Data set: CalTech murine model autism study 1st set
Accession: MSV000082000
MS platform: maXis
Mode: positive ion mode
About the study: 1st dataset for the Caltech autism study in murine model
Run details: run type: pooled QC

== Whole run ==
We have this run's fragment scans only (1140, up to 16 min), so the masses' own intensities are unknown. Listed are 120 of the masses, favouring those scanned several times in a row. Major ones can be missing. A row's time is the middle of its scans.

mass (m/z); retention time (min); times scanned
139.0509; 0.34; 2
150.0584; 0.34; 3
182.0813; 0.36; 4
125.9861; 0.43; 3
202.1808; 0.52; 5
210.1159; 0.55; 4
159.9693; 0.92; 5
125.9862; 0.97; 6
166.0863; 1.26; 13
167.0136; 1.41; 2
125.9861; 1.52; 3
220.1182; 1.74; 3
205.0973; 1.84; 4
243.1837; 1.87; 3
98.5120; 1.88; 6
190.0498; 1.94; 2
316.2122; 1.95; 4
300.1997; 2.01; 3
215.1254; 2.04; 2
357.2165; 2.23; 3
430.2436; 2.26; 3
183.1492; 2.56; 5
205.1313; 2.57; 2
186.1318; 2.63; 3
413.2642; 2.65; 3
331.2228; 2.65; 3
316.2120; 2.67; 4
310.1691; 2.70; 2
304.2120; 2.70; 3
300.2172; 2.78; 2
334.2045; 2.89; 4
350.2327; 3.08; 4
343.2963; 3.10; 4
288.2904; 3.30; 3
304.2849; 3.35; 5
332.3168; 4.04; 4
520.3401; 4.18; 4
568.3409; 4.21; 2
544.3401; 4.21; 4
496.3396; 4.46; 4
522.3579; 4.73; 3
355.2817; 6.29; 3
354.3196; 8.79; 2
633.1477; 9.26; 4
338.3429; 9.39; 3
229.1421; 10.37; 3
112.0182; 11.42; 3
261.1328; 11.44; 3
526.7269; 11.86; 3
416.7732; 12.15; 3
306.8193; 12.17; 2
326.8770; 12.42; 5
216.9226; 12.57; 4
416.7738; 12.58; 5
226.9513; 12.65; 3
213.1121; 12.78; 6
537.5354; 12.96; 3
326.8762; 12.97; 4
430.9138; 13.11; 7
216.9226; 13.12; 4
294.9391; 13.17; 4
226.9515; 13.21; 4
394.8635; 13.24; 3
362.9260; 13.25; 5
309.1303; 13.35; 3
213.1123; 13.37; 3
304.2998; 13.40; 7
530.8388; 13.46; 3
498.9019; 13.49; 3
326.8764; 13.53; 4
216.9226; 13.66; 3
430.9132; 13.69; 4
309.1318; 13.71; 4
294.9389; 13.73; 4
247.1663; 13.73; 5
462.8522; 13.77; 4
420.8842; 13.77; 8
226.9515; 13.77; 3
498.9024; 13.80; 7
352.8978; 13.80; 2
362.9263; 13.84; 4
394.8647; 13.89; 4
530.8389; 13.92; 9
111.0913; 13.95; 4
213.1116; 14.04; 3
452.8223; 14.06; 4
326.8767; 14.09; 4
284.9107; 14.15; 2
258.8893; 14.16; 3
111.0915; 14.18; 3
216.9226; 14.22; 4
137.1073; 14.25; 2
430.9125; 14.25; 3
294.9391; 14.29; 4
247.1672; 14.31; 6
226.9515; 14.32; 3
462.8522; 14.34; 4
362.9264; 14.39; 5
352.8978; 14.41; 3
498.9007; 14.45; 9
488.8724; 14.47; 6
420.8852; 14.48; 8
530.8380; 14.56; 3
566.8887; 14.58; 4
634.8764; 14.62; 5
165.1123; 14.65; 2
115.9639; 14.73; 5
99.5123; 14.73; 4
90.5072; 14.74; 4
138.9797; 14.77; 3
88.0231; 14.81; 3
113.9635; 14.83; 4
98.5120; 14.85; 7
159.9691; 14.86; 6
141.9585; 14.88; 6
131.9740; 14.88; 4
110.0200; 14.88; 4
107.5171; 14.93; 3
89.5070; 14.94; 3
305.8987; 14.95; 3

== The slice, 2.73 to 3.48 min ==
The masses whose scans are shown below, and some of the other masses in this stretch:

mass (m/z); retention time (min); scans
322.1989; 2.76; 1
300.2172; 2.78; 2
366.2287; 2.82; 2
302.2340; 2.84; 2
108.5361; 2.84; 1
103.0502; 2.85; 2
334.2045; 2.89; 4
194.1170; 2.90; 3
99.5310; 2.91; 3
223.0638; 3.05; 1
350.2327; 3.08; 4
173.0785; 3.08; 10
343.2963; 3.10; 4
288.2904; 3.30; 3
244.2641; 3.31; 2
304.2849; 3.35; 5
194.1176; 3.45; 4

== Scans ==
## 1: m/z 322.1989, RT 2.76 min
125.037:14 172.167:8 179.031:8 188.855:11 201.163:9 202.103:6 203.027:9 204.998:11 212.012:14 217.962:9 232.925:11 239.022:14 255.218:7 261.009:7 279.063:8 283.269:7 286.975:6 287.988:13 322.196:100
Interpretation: Tentative composition C16H29NNaO4+. This ion alone may not settle the call.

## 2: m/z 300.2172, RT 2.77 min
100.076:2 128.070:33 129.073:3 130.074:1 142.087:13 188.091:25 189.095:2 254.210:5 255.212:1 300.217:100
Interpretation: C16H30NO4+; most likely C16H29NO4 as [M+H]+. No structure assigned. Likely class: Carboxylic acids and derivatives.
Candidates for C16H29NO4 [M+H]+, with the chance of each:
- 4-(2-ethylhexoxy)-4-oxo-2-pyrrolidin-1-ylbutanoic acid, CCCCC(CC)COC(=O)CC(C(=O)O)N1CCCC1: 22%
- CCCCC(CC)COC(=O)CCN1CCCC1C(=O)O (in silico): 8%
- something else: 70%

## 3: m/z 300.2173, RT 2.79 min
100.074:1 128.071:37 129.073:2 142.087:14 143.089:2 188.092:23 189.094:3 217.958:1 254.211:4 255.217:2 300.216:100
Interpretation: Fragments: 254.211 C15H28NO2+, 188.092 C8H14NO4+, 142.087 C7H12NO2+, 128.071 C6H10NO2+. C16H30NO4+; most likely C16H29NO4 as [M+H]+. No structure assigned. Likely class: Carboxylic acids and derivatives.
Candidates for C16H29NO4 [M+H]+, with the chance of each:
- 4-(2-ethylhexoxy)-4-oxo-2-pyrrolidin-1-ylbutanoic acid, CCCCC(CC)COC(=O)CC(C(=O)O)N1CCCC1: 22%
- CCCCC(CC)COC(=O)CCN1CCCC1C(=O)O (in silico): 8%
- something else: 70%

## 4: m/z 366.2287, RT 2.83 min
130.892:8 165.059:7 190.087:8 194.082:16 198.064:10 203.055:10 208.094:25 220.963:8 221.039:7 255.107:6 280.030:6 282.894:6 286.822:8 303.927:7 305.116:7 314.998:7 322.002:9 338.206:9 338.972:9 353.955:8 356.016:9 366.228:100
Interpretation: Tentative composition C20H32NO5+. This scan alone may not settle the call.

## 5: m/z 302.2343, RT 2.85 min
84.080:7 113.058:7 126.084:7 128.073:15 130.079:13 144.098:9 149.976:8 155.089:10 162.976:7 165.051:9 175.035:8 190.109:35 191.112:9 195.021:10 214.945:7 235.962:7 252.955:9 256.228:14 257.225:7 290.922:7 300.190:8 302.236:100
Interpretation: Mass differences fit CH2O2 to 256.228.

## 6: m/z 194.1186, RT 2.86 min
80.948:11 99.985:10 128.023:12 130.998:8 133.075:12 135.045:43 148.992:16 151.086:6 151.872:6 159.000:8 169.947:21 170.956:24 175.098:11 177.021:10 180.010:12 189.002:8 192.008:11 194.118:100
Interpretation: Mass differences fit C3H9N to 135.045. Composition C11H16NO2+; not identified further. This scan alone may not settle the call.

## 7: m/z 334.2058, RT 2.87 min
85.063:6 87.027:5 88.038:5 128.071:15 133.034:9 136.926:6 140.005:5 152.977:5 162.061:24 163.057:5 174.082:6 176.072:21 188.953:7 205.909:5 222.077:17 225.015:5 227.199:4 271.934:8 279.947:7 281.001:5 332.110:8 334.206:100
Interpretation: Composition C16H32NO4S+; not identified further. This scan alone may not settle the call.

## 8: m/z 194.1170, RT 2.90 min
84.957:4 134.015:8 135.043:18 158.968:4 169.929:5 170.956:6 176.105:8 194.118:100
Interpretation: Mass differences fit H2O to 176.105, C3H9N to 135.043. Composition C11H16NO2+; not identified further.

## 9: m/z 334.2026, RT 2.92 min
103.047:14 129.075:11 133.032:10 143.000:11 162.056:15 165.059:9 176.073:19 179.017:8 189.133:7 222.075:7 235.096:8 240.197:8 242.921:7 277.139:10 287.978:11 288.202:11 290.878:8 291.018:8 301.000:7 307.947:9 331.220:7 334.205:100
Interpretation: Tentative composition C16H32NO4S+. This scan alone may not settle the call.

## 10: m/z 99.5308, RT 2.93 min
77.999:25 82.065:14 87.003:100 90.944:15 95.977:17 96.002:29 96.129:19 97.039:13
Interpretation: Unknown.

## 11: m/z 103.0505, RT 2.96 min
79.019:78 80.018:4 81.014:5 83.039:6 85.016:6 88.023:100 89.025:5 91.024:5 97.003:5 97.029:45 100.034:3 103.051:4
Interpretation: Tentative composition C3H7N2O2+. This scan alone may not settle the call. Some main peaks are unassigned, so the spectrum may be mixed.

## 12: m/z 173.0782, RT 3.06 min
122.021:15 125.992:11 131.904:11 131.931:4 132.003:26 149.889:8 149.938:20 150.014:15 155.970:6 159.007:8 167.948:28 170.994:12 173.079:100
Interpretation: Tentative composition C6H14NaO4+. The call may need more than this one scan. Some main peaks are unassigned, so the spectrum may be mixed.

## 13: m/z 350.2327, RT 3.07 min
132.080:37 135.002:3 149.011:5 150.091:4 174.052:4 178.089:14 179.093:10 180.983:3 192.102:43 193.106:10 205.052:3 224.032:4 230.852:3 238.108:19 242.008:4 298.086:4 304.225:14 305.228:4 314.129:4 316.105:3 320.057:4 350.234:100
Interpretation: Peaks explained: 238.108 C12H16NO4+, 192.102 C11H14NO2+, 132.080 C9H10N+. Composition C20H32NO4+; not identified further.
Candidates for C20H31NO4 [M+H]+, with the chance of each:
- CC(C)(C)OC(=O)CCNC(Cc1ccccc1)C(=O)OC(C)(C)C: 14%
- something else: 86%

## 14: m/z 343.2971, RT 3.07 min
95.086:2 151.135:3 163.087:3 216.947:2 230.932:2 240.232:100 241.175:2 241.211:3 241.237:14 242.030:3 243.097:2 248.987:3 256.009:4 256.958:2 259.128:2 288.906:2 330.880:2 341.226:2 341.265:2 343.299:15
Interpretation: Composition C19H39N2O3+; not identified further. Likely class: Carboxylic acids and derivatives. This scan alone may not settle the call.

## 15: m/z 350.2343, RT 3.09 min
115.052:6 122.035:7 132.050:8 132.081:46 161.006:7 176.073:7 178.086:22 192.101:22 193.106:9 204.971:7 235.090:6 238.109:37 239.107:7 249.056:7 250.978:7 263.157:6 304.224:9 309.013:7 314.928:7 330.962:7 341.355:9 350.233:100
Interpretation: Composition C20H32NO4+; not identified further. This scan alone may not settle the call.

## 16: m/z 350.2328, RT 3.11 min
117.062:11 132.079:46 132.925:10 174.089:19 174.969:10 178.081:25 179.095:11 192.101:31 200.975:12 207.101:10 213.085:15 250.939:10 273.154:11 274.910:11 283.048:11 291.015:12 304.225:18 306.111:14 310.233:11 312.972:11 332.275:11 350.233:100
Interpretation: Assigned product ions: 304.225 C19H30NO2+, 207.101 C12H15O3+, 192.101 C11H14NO2+, 174.089 C11H12NO+. Composition C20H32NO4+; not identified further.

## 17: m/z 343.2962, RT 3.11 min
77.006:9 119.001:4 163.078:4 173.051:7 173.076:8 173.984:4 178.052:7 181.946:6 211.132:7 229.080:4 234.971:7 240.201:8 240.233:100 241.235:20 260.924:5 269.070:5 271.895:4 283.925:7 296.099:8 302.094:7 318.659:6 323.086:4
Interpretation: Tentative composition C19H39N2O3+. Likely class: Carboxylic acids and derivatives.

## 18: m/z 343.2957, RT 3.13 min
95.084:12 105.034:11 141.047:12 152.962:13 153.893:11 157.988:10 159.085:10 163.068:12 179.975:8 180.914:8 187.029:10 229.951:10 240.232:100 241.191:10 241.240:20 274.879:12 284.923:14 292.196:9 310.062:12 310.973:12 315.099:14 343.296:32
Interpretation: Assigned product ions: 240.232 C15H30NO+, 105.034 C7H5O+, 95.084 C7H11+. Composition C19H39N2O3+; not identified further. Likely class: Carboxylic acids and derivatives.

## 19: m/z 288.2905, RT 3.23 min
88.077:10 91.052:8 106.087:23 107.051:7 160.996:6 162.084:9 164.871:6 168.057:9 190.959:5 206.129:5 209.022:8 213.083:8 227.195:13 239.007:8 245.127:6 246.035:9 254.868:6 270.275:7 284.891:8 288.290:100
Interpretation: Composition C17H38NO2+; not identified further.

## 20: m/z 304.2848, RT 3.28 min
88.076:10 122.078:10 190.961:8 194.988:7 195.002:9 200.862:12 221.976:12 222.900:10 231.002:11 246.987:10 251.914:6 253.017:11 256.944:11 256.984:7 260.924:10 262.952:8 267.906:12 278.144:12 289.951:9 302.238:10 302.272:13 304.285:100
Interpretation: Tentative composition C17H38NO3+. This scan alone may not settle the call.

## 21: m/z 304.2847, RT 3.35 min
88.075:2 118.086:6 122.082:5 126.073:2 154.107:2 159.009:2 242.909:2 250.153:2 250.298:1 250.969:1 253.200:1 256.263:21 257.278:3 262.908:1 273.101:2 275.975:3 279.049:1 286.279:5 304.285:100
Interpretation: Tentative composition C17H38NO3+. This scan alone may not settle the call.

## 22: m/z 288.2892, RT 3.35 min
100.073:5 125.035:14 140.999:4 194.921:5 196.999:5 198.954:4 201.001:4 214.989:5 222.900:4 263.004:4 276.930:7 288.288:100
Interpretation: Tentative composition C17H38NO2+.

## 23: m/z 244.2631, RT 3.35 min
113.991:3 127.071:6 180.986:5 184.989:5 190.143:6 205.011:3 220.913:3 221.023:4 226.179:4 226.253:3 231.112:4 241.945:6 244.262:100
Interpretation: Tentative composition C15H34NO+.

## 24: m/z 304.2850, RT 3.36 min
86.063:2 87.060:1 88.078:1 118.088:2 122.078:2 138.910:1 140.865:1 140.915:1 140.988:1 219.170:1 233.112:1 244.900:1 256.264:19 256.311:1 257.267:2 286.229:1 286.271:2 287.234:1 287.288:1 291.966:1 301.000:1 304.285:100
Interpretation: Tentative composition C17H38NO3+. This scan alone may not settle the call.

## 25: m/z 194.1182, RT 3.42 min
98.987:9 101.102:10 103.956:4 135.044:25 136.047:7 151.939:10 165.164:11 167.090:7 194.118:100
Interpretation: Mass differences fit C3H9N to 135.044. Tentative composition C11H16NO2+. This scan alone may not settle the call.

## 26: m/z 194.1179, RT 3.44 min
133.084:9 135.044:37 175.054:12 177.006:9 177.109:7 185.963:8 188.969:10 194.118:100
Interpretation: Mass differences fit C3H9N to 135.044. Tentative composition C11H16NO2+.

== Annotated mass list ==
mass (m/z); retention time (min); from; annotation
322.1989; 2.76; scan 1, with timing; probably [M+Na]+ of the molecule that gives 300.2172 (C16H29NO4)
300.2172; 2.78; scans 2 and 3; probably C16H29NO4 [M+H]+
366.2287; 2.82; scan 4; tentatively C20H32NO5+
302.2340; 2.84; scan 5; unknown
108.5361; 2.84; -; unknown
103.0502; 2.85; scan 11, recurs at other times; tentatively C3H7N2O2+ (the spectrum may be mixed) (perhaps background, or a peak's tail)
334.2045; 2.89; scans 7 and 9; probably C16H32NO4S+
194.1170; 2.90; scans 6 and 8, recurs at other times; probably C11H16NO2+ (perhaps background, or a peak's tail)
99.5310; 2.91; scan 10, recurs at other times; unknown (perhaps background, or a peak's tail)
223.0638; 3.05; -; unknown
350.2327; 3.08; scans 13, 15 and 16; C20H32NO4+
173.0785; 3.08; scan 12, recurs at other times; tentatively C6H14NaO4+ (the spectrum may be mixed) (perhaps background, or a peak's tail)
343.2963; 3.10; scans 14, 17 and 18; probably C19H39N2O3+
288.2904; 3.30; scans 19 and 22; probably C17H38NO2+
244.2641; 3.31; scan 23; tentatively C15H34NO+
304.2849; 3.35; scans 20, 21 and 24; tentatively C17H38NO3+
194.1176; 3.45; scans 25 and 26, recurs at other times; tentatively C11H16NO2+ (perhaps background, or a peak's tail)

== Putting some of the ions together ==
- At 2.78 min, 2 masses probably come from one molecule, C16H29NO4: 300.2172 [M+H]+ and 322.1989 [M+Na]+.